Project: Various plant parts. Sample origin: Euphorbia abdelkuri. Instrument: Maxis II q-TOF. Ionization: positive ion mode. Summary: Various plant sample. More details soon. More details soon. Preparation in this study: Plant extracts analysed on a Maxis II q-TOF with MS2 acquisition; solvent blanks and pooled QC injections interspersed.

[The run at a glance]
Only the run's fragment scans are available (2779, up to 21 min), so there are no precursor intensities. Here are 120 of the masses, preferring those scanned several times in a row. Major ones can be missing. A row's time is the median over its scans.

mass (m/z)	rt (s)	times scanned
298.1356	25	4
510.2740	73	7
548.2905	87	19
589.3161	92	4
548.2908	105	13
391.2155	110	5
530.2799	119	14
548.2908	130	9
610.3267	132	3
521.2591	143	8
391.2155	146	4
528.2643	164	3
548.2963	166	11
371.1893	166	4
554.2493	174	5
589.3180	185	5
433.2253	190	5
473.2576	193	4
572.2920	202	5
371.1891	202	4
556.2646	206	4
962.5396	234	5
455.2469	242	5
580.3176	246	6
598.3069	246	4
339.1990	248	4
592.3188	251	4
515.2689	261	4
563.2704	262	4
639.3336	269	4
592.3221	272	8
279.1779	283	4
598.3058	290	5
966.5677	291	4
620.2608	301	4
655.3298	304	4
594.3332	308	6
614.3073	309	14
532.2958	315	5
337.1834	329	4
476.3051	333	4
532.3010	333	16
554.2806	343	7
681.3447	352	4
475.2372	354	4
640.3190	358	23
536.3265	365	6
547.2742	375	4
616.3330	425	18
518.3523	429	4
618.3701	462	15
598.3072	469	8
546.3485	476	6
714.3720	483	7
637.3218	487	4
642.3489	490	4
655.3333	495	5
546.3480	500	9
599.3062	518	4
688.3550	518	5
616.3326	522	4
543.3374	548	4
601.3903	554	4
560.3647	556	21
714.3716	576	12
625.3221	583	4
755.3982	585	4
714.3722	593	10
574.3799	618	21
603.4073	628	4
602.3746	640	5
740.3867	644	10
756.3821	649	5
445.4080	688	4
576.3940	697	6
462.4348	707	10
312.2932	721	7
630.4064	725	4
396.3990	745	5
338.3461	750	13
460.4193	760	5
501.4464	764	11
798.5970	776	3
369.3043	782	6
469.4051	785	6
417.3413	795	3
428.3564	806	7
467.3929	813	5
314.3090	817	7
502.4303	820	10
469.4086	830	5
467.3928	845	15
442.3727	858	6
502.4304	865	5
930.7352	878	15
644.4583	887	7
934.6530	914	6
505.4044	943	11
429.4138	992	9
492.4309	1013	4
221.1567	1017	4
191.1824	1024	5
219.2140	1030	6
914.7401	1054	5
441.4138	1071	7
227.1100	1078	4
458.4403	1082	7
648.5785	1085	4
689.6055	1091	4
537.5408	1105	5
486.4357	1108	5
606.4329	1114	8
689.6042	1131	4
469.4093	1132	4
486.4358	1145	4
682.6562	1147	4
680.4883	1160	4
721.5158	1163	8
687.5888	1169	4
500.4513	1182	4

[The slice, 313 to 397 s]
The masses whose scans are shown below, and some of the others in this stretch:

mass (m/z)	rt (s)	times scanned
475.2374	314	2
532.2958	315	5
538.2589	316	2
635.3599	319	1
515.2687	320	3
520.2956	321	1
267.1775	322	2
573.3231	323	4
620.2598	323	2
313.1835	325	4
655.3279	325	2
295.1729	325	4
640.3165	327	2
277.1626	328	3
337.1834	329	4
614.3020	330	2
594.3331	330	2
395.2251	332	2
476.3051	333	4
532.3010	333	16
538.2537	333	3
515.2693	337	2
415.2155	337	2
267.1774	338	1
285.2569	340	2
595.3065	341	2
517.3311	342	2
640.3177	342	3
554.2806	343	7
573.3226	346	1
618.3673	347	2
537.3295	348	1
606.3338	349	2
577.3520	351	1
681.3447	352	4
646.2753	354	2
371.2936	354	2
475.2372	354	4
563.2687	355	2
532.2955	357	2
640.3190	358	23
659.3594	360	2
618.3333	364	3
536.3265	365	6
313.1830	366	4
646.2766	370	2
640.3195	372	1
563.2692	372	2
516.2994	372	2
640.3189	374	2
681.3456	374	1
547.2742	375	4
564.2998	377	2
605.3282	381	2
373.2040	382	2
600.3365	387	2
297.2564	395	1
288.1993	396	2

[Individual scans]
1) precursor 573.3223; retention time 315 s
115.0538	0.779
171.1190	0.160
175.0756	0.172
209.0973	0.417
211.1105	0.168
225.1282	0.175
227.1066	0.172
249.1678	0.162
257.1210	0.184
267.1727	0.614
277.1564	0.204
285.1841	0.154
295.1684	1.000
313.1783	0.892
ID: Ion formula probably C31H45N2O8+. This ion alone may not settle the call. Estimated probability 0.66.
Peaks:
  115.0538: C9H7+
  175.0756: C11H11O2+
  209.0973: C15H13O+
  211.1105: C15H15O+
  225.1282: C16H17O+
  227.1066: C15H15O2+
  249.1678: C12H25O5+
  257.1210: C9H21O8+
  285.1841: C19H25O2+

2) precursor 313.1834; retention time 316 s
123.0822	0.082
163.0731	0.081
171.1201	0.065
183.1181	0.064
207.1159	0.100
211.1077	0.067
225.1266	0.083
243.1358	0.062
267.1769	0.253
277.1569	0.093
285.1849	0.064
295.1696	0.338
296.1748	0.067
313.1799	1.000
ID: Ion formula probably C20H25O3+. This scan alone may not settle the call. Estimated probability 0.57.
Peaks:
  163.0731: C10H11O2+
  183.1181: C14H15+
  207.1159: C16H15+
  225.1266: C16H17O+ (loss of C4H8O2)
  243.1358: C16H19O2+ (loss of C4H6O)
  267.1769: C19H23O+ (loss of CH2O2)
  277.1569: C20H21O+ (loss of 2 H2O)
  285.1849: C19H25O2+ (loss of CO)

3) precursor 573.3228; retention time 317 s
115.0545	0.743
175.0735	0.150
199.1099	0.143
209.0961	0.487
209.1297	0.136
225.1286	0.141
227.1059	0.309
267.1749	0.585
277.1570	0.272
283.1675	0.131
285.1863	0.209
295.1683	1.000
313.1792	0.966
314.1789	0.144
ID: Ion formula probably C31H45N2O8+. This ion alone may not settle the call. Estimated probability 0.70.
Peaks:
  115.0545: C9H7+
  175.0735: C11H11O2+
  199.1099: C14H15O+
  209.0961: C15H13O+
  225.1286: C16H17O+
  227.1059: C15H15O2+
  267.1749: C19H23O+
  285.1863: C19H25O2+
  314.1789: C12H28NO8+

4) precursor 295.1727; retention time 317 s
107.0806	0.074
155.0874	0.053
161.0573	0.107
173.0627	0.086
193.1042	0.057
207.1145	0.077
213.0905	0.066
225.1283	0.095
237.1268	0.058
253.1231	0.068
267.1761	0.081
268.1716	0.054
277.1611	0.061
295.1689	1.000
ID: Ion formula probably C20H23O2+. This scan alone may not settle the call.

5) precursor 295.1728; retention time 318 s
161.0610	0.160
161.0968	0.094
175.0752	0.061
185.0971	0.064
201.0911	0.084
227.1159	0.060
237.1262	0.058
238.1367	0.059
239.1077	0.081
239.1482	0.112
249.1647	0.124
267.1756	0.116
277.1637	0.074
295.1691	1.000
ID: Ion formula probably C20H23O2+. This scan alone may not settle the call. Estimated probability 0.81.
Peaks:
  161.0610: C10H9O2+
  161.0968: C11H13O+
  175.0752: C11H11O2+
  185.0971: C13H13O+
  201.0911: C13H13O2+ (loss of C7H10)
  237.1262: C17H17O+ (loss of C3H6O)
  239.1077: C16H15O2+ (loss of C4H8)
  249.1647: C19H21+ (loss of CH2O2)
  267.1756: C19H23O+ (loss of CO)

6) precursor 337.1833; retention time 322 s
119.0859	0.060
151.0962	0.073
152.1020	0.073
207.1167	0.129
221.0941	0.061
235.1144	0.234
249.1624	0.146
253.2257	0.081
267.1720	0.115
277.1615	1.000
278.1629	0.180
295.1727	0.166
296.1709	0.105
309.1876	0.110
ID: Mass differences fit CO to 309.1876, C2H4O2 to 277.1615.

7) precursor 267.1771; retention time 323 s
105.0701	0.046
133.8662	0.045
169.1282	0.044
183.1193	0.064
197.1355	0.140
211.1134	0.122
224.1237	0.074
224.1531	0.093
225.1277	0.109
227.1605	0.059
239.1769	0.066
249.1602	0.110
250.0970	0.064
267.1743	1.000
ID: Ion formula probably C19H23O+. This scan alone may not settle the call.

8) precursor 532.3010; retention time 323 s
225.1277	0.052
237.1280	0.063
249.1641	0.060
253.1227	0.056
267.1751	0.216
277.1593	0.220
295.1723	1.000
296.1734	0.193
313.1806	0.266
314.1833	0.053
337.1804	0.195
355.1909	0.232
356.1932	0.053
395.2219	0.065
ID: Formula candidates: C26H47NO8P+ 0.11.

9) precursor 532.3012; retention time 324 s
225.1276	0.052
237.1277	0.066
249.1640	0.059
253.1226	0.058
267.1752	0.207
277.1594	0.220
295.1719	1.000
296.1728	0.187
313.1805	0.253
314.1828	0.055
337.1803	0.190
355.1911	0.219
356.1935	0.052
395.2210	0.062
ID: Formula candidates: C26H47NO8P+ 0.13.

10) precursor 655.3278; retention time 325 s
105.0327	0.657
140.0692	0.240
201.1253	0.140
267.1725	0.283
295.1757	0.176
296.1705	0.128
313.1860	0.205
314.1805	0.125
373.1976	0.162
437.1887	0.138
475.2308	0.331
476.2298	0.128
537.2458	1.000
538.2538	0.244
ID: No confident match or formula.

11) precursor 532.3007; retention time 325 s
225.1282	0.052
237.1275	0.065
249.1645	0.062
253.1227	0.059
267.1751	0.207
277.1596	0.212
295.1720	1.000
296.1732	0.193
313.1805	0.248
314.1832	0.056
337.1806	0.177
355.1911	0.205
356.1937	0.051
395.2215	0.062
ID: Formula candidates: C26H47NO8P+ 0.11.

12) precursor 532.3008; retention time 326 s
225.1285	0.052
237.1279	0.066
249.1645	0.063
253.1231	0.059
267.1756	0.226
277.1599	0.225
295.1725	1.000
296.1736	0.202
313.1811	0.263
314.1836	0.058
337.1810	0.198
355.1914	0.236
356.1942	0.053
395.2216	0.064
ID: Formula candidates: C26H47NO8P+ 0.09.

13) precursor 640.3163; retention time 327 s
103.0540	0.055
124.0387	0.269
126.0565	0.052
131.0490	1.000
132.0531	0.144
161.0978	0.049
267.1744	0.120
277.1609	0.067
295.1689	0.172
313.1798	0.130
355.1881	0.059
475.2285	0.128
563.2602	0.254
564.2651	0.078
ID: Ion formula probably C35H46NO10+. This scan alone may not settle the call. Estimated probability 0.58.
Peaks:
  103.0540: C8H7+
  131.0490: C9H7O+
  267.1744: C19H23O+
  355.1881: C22H27O4+
  563.2602: C33H39O8+ (loss of C2H7NO2)

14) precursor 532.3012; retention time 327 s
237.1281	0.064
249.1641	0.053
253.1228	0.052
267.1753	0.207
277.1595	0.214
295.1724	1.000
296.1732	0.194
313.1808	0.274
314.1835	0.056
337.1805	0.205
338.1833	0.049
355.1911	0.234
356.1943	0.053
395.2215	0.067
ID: Formula candidates: C26H47NO8P+ 0.11.

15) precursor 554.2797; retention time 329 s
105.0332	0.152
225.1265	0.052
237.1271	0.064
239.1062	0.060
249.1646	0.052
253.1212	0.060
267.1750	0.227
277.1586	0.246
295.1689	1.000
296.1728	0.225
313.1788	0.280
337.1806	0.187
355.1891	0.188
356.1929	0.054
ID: Likely formula C31H36O8 ([M+NH4]+, ion C31H40NO8+). Estimated probability 0.82. Class: Prenol lipids.
Peaks:
  105.0332: C7H5O+
  225.1265: C16H17O+
  237.1271: C17H17O+
  239.1062: C16H15O2+
  249.1646: C19H21+
  253.1212: C17H17O2+
  267.1750: C19H23O+
  277.1586: C20H21O+
  337.1806: C22H25O3+
  355.1891: C22H27O4+

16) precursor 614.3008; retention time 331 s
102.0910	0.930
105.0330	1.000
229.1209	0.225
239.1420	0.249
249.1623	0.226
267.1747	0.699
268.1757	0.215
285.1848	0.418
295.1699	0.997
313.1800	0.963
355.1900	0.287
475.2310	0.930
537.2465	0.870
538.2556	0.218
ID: Ion formula C33H44NO10+; adduct and structure open. Estimated probability 0.92.
Peaks:
  105.0330: C7H5O+
  229.1209: C15H17O2+
  239.1420: C17H19O+
  249.1623: C19H21+
  267.1747: C19H23O+
  285.1848: C19H25O2+
  355.1900: C22H27O4+
  475.2310: C26H35O8+
  537.2465: C31H37O8+ (loss of C2H7NO2)

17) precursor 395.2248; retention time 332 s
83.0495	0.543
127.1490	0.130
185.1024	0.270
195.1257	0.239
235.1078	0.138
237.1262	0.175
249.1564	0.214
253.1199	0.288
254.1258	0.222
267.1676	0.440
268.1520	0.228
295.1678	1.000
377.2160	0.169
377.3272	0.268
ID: Mass differences fit H2O to 377.2160. Low-mass fragments fit 127.1490 C9H19+.

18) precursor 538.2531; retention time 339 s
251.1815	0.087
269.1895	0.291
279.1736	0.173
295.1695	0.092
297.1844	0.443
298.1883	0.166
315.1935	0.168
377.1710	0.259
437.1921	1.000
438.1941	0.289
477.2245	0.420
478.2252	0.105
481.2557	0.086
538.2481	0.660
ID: Formula candidates: C23H40NO13+ 0.11.

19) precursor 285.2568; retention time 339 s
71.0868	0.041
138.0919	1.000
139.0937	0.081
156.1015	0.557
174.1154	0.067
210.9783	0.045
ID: Likely formula C16H29NO2 ([M+NH4]+, ion C16H33N2O2+). This scan alone may not settle the call. Estimated probability 0.83.
Peaks:
  71.0868: C5H11+
  138.0919: C8H12NO+
  156.1015: C8H14NO2+
Chance of each structure for C16H29NO2 [M+NH4]+:
  0.11 CCCCCCCCOC(=O)CCCCCCC#N (in silico)
  0.04 CCCCC(CC)COC(=O)CCCCCCC#N (in silico)
  0.85 something else

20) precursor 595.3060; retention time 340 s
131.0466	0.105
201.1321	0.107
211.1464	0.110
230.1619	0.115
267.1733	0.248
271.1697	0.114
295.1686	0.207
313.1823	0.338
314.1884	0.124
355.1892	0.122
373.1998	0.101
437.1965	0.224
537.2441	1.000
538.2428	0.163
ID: Ion formula probably C33H43N2O8+. This ion alone may not settle the call. Estimated probability 0.59.
Peaks:
  131.0466: C4H7N2O3+
  211.1464: C16H19+
  267.1733: C19H23O+
  271.1697: C18H23O2+
  437.1965: C26H29O6+
  537.2441: C31H37O8+ (loss of C2H6N2)
  538.2428: C30H36NO8+ (loss of C3H7N)

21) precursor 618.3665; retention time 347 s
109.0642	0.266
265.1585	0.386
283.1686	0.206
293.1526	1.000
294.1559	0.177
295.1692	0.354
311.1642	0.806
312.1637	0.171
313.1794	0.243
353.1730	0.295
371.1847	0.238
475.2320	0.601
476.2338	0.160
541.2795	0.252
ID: Formula candidates: C34H52NO9+ 0.12.

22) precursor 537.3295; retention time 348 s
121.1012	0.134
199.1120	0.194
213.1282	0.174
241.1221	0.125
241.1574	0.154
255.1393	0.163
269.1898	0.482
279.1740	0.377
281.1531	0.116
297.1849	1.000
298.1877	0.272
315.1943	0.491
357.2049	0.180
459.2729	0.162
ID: Ion formula probably C29H46NO8+. What was isolated is the M+1 isotope of that ion. Estimated probability 0.68.

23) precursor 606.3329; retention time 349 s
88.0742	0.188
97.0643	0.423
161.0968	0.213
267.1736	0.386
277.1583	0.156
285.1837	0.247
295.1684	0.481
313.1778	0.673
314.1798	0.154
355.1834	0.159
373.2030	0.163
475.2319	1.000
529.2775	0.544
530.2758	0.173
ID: Likely formula C32H44O10 ([M+NH4]+, ion C32H48NO10+). This scan alone may not settle the call. Estimated probability 0.78.
Peaks:
  97.0643: C6H9O+
  161.0968: C11H13O+
  267.1736: C19H23O+
  277.1583: C20H21O+
  285.1837: C19H25O2+
  475.2319: C26H35O8+
  529.2775: C30H41O8+ (loss of C2H7NO2)
  530.2758: C29H40NO8+ (loss of C3H8O2)
Chance of each structure for C32H44O10 [M+NH4]+:
  0.24 CC(=O)OC1C(C)=CC23OC2(CC(C)C3OC(C)=O)C(=O)C(C)C(OC(C)=O)C2C(C1OC(=O)C1(C)CC1C)C2(C)C
  0.08 CC(=O)OC1C(C)=CC23OC2(CC(C)C3OC(=O)C2(C)CC2C)C(=O)C(C)C(OC(C)=O)C2C(C1OC(C)=O)C2(C)C
  0.68 something else

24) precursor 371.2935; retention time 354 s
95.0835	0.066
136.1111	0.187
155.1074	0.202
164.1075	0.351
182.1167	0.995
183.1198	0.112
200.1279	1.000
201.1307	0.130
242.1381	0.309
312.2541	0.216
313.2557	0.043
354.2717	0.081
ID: Ion formula probably C20H39N2O4+. Estimated probability 0.79.
Peaks:
  95.0835: C7H11+
  136.1111: C9H14N+
  155.1074: C9H15O2+
  164.1075: C10H14NO+
  182.1167: C10H16NO2+
  200.1279: C10H18NO3+
  242.1381: C12H20NO4+
  312.2541: C18H34NO3+ (loss of C2H5NO)

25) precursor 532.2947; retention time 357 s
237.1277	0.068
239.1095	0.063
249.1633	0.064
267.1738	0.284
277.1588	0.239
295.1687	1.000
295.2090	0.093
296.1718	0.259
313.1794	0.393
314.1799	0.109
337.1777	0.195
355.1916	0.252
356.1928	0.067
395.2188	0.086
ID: Likely formula C29H38O8 ([M+NH4]+, ion C29H42NO8+). Estimated probability 0.92. Class: Prenol lipids.
Peaks:
  237.1277: C17H17O+
  239.1095: C9H19O7+
  249.1633: C19H21+
  267.1738: C19H23O+
  277.1588: C20H21O+
  295.2090: C14H31O6+
  337.1777: C22H25O3+
  355.1916: C22H27O4+
  395.2188: C25H31O4+

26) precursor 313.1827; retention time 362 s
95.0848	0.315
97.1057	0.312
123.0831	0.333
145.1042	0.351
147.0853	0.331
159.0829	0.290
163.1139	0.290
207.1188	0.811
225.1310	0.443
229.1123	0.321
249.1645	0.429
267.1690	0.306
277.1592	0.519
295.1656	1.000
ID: Ion formula probably C20H25O3+. This scan alone may not settle the call.

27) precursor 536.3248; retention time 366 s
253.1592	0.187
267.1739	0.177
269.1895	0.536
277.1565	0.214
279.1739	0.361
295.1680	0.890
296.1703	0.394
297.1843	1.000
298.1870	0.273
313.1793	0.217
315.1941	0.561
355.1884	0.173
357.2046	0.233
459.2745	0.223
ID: Ion formula C29H46NO8+; adduct and structure open. Estimated probability 0.98. Class: Prenol lipids. This scan alone may not settle the call.
Peaks:
  253.1592: C18H21O+
  267.1739: C19H23O+
  269.1895: C19H25O+
  277.1565: C20H21O+
  279.1739: C20H23O+
  297.1843: C20H25O2+
  315.1941: C20H27O3+
  357.2046: C22H29O4+
  459.2745: C27H39O6+ (loss of C2H7NO2)

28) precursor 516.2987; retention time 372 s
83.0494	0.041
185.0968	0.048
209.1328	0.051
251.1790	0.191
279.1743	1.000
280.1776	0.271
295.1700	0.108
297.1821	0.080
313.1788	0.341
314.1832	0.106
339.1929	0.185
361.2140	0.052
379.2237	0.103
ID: Likely formula C29H38O7 ([M+NH4]+, ion C29H42NO7+). Estimated probability 0.97. Class: Prenol lipids.
Peaks:
  83.0494: C5H7O+
  185.0968: C13H13O+
  209.1328: C16H17+
  251.1790: C19H23+
  279.1743: C20H23O+
  297.1821: C20H25O2+
  339.1929: C22H27O3+
  379.2237: C25H31O3+

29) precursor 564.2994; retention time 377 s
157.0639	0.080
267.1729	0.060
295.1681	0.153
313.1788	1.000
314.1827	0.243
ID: Ion formula probably C33H42NO7+. Estimated probability 0.61.
Peaks:
  157.0639: C11H9O+
  267.1729: C19H23O+

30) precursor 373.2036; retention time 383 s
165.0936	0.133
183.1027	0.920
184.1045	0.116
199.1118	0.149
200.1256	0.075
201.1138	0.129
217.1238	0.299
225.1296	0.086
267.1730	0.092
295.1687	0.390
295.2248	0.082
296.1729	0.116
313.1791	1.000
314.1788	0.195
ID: Ion formula probably C20H30NaO5+. Estimated probability 0.76.
Peaks:
  183.1027: C10H15O3+
  199.1118: C14H15O+
  201.1138: C10H17O4+
  217.1238: C14H17O2+

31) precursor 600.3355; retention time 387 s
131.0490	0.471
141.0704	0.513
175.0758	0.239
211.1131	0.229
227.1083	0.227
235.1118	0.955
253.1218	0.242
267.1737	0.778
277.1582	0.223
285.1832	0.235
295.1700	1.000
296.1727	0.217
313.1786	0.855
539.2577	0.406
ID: Formula candidates: C30H50NO11+ 0.30.

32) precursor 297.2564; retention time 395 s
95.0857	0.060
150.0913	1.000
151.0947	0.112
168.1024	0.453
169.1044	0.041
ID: Ion formula probably C17H33N2O2+. This scan alone may not settle the call. Estimated probability 0.71.
Peaks:
  95.0857: C7H11+
  150.0913: C9H12NO+
  168.1024: C9H14NO2+

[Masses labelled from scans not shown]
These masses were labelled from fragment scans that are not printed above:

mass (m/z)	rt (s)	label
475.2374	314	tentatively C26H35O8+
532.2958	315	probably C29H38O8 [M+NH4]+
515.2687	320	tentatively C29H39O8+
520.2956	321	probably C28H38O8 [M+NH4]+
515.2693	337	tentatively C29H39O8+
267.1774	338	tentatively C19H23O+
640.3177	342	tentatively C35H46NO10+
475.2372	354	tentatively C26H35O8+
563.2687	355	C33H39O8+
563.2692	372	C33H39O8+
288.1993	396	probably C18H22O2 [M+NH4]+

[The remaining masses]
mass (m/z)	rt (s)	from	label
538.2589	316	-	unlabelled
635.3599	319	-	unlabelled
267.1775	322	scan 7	tentatively C19H23O+
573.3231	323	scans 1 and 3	tentatively C31H45N2O8+
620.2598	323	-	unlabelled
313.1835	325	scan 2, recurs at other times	tentatively C20H25O3+ (perhaps background, or a peak's tail)
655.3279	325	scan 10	unlabelled
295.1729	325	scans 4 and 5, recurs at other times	tentatively C20H23O2+ (perhaps background, or a peak's tail)
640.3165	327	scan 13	tentatively C35H46NO10+
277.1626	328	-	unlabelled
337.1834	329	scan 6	unlabelled
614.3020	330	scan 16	C33H44NO10+
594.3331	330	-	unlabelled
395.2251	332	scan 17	unlabelled
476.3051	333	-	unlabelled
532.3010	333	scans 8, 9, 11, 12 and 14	unlabelled
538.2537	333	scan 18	unlabelled
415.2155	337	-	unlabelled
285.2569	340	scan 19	probably C16H29NO2 [M+NH4]+
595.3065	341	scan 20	tentatively C33H43N2O8+
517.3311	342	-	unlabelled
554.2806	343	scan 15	probably C31H36O8 [M+NH4]+
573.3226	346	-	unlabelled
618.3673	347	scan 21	unlabelled
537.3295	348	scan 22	perhaps an isotope peak of C29H46NO8+
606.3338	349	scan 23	probably C32H44O10 [M+NH4]+
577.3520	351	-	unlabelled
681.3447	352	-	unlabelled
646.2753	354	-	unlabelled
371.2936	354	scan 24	tentatively C20H39N2O4+
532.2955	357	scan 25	probably C29H38O8 [M+NH4]+
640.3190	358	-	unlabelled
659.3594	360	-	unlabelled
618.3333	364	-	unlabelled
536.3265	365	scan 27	probably C29H46NO8+
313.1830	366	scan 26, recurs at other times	tentatively C20H25O3+ (perhaps background, or a peak's tail)
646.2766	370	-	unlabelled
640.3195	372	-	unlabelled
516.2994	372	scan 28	probably C29H38O7 [M+NH4]+
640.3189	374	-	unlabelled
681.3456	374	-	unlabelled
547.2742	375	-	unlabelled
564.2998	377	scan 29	tentatively C33H42NO7+
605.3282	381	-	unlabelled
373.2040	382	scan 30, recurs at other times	tentatively C20H30NaO5+ (perhaps background, or a peak's tail)
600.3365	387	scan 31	unlabelled
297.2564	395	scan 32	tentatively C17H33N2O2+